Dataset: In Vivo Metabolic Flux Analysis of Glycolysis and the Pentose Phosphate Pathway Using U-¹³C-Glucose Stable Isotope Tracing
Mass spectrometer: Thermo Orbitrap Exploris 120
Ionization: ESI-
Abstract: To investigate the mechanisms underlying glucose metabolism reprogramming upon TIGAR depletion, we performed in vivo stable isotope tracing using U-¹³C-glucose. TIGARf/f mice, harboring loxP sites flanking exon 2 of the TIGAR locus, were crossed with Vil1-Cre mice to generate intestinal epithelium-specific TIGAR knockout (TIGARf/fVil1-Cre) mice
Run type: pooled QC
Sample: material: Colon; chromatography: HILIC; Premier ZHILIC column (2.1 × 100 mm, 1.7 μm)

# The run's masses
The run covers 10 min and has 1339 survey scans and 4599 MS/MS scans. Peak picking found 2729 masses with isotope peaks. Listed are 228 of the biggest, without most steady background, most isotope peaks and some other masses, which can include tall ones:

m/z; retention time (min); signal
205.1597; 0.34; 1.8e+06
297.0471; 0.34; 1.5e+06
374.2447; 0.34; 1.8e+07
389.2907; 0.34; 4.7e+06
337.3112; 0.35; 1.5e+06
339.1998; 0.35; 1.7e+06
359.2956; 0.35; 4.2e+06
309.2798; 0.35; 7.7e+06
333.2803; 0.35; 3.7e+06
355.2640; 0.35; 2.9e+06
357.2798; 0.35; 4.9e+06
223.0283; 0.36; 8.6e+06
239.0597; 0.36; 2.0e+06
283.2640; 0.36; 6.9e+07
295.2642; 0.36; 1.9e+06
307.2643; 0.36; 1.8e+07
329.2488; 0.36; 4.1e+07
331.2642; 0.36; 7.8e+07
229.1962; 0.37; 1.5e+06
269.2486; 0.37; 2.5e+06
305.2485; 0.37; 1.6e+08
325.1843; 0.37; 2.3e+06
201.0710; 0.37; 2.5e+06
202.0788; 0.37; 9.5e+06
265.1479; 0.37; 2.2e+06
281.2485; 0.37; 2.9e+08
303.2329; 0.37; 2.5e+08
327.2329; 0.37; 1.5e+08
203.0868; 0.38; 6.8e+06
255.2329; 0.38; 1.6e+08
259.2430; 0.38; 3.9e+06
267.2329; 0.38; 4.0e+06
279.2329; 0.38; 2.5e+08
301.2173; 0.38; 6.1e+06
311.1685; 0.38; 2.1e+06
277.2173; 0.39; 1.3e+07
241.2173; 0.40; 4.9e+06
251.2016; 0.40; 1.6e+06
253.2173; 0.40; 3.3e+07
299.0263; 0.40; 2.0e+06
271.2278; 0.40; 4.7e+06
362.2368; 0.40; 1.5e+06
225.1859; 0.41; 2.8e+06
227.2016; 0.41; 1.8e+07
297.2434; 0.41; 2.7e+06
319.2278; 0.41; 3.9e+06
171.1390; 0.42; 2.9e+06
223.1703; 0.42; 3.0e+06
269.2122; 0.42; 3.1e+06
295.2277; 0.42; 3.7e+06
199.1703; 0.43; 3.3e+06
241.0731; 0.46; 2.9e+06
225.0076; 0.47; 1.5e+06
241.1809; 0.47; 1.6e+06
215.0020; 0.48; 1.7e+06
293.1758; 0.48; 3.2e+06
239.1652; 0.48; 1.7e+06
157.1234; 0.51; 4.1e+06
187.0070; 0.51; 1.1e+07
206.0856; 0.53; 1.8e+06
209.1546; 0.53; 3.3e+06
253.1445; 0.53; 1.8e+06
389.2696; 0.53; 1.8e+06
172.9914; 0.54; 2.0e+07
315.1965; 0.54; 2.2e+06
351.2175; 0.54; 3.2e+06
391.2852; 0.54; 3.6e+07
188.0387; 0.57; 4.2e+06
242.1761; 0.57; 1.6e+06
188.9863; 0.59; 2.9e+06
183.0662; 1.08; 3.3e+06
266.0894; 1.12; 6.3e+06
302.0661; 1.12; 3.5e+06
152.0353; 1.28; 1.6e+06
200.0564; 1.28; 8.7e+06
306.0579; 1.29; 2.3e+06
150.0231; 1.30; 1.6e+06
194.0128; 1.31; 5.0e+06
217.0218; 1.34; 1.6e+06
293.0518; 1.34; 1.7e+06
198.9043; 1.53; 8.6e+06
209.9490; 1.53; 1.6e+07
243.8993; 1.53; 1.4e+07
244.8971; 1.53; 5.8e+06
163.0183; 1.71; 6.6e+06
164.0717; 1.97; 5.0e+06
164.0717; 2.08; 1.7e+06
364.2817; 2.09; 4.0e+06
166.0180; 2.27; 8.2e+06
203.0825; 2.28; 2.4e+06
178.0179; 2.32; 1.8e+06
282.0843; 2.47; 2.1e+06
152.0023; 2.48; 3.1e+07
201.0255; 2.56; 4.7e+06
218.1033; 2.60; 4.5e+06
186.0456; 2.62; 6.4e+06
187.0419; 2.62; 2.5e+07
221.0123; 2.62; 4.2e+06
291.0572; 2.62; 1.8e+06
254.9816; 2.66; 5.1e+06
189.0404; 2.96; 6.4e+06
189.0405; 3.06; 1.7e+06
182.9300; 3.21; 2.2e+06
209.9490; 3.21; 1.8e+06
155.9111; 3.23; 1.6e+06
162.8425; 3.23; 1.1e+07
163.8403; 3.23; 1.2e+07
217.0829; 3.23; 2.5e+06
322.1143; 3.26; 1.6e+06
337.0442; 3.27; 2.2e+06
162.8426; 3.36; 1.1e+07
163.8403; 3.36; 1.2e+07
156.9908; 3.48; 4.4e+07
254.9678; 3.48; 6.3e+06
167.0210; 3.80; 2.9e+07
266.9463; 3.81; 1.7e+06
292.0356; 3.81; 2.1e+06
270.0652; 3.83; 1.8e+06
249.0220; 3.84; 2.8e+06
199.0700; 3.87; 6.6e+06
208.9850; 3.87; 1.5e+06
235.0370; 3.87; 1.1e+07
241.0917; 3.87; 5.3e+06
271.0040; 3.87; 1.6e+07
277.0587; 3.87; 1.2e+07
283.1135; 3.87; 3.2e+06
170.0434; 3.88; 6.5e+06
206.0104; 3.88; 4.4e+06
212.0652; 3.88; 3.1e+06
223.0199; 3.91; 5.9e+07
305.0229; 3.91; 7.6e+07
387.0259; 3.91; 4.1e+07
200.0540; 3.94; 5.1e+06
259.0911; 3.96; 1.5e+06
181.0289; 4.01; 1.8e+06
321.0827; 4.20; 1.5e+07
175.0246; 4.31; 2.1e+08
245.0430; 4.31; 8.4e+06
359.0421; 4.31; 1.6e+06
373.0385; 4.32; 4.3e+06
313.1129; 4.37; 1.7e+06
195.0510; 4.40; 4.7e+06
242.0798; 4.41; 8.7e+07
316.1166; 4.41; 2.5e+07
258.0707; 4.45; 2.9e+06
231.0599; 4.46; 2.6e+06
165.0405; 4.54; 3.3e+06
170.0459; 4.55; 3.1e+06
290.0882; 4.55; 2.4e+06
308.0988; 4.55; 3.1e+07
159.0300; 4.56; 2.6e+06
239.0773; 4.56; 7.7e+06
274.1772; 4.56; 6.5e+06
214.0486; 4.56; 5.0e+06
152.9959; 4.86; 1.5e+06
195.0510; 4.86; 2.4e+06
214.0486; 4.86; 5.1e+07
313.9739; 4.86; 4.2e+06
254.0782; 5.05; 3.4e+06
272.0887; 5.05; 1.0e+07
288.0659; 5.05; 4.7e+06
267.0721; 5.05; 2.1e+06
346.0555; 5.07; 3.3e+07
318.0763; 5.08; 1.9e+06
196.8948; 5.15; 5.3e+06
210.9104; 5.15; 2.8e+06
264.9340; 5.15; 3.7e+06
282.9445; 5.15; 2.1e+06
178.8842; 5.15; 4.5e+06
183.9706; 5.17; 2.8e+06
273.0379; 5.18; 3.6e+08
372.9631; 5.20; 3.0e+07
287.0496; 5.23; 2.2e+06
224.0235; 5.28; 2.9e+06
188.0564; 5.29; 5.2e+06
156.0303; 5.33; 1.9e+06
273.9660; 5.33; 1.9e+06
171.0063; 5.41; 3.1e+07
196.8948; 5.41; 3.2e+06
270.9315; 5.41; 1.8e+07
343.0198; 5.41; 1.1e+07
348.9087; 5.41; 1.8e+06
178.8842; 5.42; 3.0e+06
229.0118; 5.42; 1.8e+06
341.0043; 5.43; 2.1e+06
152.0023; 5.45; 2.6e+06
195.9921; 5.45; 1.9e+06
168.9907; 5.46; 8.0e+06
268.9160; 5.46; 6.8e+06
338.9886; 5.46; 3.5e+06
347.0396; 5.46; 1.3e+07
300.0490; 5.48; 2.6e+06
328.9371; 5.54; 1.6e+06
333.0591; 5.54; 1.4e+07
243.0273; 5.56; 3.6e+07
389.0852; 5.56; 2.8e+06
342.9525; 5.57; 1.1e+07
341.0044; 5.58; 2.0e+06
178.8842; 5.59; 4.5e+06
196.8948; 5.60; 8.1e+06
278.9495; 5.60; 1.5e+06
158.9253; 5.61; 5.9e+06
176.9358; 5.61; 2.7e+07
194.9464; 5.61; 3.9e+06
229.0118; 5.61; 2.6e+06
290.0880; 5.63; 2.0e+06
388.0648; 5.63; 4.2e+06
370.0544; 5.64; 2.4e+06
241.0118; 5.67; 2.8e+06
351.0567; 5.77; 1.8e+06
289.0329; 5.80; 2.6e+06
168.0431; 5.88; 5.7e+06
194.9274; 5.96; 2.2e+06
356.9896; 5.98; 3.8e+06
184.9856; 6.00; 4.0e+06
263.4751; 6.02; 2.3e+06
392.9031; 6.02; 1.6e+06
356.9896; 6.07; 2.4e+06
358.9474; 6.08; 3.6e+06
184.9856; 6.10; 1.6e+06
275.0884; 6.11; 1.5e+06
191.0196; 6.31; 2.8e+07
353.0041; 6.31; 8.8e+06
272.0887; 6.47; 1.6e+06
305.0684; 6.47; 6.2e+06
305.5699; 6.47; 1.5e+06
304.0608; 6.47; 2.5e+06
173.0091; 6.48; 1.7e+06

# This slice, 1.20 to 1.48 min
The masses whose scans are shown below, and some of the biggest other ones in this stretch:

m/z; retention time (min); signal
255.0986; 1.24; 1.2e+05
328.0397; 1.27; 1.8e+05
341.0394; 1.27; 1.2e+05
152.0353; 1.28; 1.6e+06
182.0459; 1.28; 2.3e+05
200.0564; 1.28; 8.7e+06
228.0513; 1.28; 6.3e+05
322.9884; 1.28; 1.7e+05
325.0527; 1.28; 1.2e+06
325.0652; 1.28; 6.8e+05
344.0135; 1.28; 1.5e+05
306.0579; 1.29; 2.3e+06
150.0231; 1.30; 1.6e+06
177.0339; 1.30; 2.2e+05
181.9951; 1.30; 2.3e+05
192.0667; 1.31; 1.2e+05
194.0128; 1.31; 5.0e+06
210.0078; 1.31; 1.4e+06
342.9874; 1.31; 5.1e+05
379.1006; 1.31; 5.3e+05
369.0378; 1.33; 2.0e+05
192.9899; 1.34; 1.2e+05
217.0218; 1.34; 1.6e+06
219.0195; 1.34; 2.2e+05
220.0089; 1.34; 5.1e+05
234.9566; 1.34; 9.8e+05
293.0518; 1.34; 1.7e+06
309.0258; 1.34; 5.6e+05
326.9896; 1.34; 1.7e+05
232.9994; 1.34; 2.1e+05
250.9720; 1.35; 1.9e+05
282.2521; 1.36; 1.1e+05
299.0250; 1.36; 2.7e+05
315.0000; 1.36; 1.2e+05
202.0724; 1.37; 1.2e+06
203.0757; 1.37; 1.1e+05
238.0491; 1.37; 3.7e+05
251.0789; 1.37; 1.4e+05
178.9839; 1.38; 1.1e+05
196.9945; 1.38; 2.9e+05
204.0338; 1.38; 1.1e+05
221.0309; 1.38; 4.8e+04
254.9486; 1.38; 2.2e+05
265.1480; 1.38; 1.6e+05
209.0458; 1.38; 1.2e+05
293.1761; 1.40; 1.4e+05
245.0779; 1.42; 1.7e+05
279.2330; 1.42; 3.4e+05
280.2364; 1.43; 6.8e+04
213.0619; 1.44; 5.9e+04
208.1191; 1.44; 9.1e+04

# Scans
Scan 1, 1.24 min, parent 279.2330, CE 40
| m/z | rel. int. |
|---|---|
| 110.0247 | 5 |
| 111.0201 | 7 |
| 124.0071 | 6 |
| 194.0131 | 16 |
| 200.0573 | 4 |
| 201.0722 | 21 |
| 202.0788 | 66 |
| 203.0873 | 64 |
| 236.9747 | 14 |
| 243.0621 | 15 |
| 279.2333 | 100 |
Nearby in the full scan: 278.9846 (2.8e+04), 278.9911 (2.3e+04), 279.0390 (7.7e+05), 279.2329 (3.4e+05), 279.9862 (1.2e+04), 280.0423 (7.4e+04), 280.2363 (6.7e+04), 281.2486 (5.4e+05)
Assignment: Best ion formula, uncertain: C18H31O2-. Much of the strong signal is not assigned to this ion. The spectrum may be mixed.

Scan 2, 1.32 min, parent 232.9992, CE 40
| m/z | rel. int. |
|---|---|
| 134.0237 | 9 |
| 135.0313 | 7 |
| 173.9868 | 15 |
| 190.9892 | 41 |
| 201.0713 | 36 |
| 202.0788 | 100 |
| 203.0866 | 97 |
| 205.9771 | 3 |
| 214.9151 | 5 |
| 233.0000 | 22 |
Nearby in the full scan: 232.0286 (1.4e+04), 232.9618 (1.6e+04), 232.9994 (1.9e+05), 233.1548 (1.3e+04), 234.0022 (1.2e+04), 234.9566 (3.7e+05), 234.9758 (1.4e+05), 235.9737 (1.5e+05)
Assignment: Mass differences fit C2H2O to 190.9892. Low-mass fragments fit 135.0313 C5H3N4O-. Formula: undetermined. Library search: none.

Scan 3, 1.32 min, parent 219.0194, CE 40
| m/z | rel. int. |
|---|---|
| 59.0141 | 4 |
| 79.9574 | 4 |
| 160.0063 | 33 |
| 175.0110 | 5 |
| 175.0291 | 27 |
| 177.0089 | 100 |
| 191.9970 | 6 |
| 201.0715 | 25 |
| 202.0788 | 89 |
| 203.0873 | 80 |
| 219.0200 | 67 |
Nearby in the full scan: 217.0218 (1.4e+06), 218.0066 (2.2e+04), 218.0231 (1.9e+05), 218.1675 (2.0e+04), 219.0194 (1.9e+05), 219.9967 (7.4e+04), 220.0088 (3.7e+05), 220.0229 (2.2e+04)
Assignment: Mass differences fit C2H2O to 177.0089, CO2 to 175.0291. Formula: undetermined. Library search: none.

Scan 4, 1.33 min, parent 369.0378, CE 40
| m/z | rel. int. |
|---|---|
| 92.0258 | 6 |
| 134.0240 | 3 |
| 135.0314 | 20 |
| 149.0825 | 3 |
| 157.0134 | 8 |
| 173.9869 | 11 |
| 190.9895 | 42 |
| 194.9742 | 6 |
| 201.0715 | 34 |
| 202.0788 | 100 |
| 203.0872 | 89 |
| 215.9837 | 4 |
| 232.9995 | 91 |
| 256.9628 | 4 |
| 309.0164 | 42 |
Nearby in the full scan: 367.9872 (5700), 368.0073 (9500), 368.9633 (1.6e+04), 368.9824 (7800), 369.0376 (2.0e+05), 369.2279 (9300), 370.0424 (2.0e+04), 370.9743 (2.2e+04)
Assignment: Mass differences fit C2H4O2 to 309.0164. Low-mass fragments fit 135.0314 C5H3N4O-, 92.0258 C4H2N3-. Formula: undetermined. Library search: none.

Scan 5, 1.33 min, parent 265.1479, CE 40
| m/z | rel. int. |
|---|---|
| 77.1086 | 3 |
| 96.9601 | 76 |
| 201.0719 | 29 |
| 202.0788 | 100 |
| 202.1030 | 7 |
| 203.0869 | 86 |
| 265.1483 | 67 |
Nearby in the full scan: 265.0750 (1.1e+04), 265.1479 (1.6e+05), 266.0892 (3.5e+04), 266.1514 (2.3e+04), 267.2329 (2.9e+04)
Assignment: Composition C12H25O4S-; not identified further. Much of the strong signal is not assigned to this ion.

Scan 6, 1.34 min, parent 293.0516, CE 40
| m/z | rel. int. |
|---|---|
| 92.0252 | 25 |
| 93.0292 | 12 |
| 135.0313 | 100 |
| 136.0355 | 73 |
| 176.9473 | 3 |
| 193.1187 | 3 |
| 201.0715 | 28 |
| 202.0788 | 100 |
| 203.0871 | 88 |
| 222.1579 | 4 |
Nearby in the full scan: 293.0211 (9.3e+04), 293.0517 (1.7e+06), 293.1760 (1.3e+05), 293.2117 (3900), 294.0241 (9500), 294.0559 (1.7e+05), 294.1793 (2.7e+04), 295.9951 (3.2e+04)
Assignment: Low-mass fragments fit 135.0313 C5H3N4O-, 92.0252 C4H2N3-. Formula: undetermined. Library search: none.

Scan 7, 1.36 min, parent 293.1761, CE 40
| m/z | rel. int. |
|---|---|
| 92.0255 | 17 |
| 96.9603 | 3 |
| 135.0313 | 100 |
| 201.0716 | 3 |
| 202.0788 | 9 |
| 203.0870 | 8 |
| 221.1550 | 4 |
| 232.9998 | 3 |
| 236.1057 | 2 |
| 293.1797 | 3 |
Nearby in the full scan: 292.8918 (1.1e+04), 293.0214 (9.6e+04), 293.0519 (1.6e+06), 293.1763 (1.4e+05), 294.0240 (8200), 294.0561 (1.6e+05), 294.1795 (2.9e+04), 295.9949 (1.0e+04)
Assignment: Best ion formula, uncertain: C17H25O4-. The call may need more than this one scan. Much of the strong signal is not assigned to this ion. The spectrum may be mixed.

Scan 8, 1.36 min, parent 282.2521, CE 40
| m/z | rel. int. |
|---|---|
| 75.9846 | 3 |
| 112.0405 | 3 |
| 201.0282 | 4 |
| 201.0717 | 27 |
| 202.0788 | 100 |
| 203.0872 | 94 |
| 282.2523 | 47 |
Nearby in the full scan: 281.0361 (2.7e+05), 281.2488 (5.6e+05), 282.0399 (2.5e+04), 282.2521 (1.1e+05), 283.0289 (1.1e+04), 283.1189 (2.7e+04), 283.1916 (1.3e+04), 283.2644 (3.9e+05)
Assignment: Composition C18H33O2-; not identified further. The selected precursor is its M+1 isotope peak.

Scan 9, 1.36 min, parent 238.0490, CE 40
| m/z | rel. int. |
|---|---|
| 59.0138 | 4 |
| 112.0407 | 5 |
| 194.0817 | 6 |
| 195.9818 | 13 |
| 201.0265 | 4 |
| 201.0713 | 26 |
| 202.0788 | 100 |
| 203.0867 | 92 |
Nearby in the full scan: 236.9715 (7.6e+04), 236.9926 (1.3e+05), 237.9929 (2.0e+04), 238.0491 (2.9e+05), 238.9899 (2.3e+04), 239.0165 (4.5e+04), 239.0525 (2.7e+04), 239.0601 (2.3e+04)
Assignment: Composition C8H13ClNO5-; not identified further. This ion alone may not settle the call. Much of the strong signal is not assigned to this ion.

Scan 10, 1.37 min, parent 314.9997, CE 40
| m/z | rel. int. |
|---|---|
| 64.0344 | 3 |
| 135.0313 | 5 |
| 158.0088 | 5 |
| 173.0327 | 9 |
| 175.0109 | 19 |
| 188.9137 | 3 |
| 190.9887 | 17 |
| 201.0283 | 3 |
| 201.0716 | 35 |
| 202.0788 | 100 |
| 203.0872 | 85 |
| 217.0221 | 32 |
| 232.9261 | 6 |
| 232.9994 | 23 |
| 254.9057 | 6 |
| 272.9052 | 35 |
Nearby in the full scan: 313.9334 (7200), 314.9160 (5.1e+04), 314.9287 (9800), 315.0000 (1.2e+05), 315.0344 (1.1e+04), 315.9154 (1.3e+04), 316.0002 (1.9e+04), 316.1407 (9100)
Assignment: Mass differences fit H3PO4 to 217.0221. Formula: undetermined. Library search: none.

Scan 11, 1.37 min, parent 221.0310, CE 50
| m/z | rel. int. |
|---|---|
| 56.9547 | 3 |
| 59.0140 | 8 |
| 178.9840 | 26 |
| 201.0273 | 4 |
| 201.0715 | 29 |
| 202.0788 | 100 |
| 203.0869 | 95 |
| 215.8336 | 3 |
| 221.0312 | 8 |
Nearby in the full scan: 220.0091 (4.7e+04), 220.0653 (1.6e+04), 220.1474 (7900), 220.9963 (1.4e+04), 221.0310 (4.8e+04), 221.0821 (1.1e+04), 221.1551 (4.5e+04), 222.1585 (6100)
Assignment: Best ion formula, uncertain: C7H9O8-. This ion alone may not settle the call. Much of the strong signal is not assigned to this ion. The spectrum may be mixed.

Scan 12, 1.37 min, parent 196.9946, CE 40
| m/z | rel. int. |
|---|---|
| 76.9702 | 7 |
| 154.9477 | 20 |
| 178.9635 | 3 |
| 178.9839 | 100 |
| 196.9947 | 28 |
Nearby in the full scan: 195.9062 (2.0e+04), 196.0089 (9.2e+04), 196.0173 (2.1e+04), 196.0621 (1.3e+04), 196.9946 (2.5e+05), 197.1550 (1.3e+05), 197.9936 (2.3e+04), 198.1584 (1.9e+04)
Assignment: Likely inorganic or metal-containing ion. A better scan would help confirm this. Estimated probability 0.78.

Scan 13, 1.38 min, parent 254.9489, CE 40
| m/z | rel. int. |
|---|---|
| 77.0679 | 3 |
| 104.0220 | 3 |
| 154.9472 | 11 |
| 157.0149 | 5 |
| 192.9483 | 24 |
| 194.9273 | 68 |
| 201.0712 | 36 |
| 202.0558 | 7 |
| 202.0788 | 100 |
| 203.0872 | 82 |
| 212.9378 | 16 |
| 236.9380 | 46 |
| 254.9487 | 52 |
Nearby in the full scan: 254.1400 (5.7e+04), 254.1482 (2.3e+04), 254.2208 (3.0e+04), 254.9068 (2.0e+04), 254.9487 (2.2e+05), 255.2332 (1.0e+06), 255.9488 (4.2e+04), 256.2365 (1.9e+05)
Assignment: Mass differences fit H2O to 236.9380, C2H4O2 to 194.9273. Formula: undetermined. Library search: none. The spectrum may be mixed.

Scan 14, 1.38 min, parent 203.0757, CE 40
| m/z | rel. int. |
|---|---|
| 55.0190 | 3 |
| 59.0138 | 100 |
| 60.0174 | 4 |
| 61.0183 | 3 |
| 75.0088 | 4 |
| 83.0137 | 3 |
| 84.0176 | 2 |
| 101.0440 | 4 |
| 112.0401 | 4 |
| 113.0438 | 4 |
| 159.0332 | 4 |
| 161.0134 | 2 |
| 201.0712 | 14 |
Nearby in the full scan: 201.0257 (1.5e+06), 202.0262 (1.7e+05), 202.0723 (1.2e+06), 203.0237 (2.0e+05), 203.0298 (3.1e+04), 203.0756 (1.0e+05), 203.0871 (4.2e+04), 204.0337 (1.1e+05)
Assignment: Best ion formula, uncertain: C8H12NO5-. The selected precursor is its M+1 isotope peak. Estimated probability 0.71. The spectrum may be mixed.

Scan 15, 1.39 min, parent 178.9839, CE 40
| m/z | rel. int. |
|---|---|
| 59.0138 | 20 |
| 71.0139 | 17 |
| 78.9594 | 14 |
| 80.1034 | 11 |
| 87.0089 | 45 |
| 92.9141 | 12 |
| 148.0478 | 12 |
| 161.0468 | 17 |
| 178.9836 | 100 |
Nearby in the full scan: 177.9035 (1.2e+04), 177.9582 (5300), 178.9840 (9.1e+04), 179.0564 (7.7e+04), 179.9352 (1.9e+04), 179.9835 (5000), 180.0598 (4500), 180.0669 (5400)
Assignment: Ranked ion formulas (unconfirmed): C5H7O3S2- 0.22. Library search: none. The spectrum may be mixed.

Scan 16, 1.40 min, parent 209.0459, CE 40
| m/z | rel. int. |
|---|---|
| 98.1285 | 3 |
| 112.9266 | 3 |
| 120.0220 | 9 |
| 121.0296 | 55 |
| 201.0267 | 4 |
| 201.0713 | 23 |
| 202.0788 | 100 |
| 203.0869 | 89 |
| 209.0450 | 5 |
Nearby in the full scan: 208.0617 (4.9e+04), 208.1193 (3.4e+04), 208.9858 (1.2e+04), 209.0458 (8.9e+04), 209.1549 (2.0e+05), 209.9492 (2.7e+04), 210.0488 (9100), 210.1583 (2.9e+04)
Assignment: Likely formula C10H10O5 ([M-H]-, ion C10H9O5-). Much of the strong signal is not assigned to this ion. The spectrum may be mixed.

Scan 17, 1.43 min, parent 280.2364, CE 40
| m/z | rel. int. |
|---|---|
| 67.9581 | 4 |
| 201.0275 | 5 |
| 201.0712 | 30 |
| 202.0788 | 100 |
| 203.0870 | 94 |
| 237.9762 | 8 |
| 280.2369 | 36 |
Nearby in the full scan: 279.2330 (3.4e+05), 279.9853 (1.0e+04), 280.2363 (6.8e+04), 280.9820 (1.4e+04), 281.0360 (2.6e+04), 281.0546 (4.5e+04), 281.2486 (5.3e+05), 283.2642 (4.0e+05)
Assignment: Best ion formula, uncertain: C18H31O2-. The selected precursor is its M+1 isotope peak.

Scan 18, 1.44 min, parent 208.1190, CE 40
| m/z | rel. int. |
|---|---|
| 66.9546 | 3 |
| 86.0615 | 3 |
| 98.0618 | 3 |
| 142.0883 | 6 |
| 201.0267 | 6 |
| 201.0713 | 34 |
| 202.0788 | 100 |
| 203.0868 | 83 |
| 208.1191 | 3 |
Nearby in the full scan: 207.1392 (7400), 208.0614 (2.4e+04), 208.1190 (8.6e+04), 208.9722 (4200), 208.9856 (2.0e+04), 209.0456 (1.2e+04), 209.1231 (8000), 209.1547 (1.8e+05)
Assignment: Best ion formula, uncertain: C8H18NO5-. Much of the strong signal is not assigned to this ion.

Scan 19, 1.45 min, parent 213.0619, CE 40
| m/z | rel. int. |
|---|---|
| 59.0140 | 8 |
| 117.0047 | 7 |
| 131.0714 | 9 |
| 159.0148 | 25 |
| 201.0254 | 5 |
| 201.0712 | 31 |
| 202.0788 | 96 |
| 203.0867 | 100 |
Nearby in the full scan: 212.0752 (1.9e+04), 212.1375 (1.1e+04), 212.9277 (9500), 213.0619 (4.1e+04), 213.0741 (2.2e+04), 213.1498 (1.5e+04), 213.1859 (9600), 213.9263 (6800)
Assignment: Low-mass fragments fit 59.0140 C2H3O2-. Formula: undetermined. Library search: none. The spectrum may be mixed.

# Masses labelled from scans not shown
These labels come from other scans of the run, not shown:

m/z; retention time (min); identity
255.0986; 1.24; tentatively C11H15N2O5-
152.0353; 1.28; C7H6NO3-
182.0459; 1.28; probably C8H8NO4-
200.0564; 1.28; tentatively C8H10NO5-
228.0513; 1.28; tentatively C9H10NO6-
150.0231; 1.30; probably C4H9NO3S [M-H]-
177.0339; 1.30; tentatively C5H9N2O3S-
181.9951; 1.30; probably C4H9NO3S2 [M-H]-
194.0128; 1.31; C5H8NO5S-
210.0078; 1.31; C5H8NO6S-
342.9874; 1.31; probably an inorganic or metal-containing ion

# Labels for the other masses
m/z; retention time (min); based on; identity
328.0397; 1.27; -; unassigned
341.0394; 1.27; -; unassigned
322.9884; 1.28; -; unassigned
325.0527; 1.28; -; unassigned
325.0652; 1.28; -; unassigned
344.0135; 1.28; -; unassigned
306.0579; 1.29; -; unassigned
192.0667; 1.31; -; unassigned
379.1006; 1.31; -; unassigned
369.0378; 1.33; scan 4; unassigned
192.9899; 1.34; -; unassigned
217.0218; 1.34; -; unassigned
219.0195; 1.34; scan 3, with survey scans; probably an isotope peak of 217.0218
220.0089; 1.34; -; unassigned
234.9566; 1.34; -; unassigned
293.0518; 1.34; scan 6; unassigned
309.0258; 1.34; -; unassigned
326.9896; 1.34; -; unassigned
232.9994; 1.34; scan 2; unassigned
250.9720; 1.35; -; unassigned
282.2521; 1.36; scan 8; perhaps an isotope peak of C18H33O2-
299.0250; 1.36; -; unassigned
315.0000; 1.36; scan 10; unassigned
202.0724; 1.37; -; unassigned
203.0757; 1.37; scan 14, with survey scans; probably an isotope peak of 202.0724
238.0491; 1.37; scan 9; probably C8H13ClNO5- (the spectrum may be mixed)
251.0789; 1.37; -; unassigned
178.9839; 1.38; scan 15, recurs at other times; unassigned (perhaps background, or a peak's tail)
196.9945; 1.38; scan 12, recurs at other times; probably an inorganic or metal-containing ion (perhaps background, or a peak's tail)
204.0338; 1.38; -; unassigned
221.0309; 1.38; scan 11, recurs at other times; tentatively C7H9O8- (the spectrum may be mixed) (perhaps background, or a peak's tail)
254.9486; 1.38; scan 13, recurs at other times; unassigned (perhaps background, or a peak's tail)
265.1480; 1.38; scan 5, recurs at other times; probably C12H25O4S- (the spectrum may be mixed) (perhaps background, or a peak's tail)
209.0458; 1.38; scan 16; probably C10H10O5 [M-H]- (the spectrum may be mixed)
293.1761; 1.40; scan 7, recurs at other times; tentatively C17H25O4- (the spectrum may be mixed) (perhaps background, or a peak's tail)
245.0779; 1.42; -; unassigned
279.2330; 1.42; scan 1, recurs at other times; tentatively C18H31O2- (the spectrum may be mixed) (perhaps background, or a peak's tail)
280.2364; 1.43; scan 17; perhaps an isotope peak of C18H31O2-
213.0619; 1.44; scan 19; unassigned
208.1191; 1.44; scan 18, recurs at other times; tentatively C8H18NO5- (the spectrum may be mixed) (perhaps background, or a peak's tail)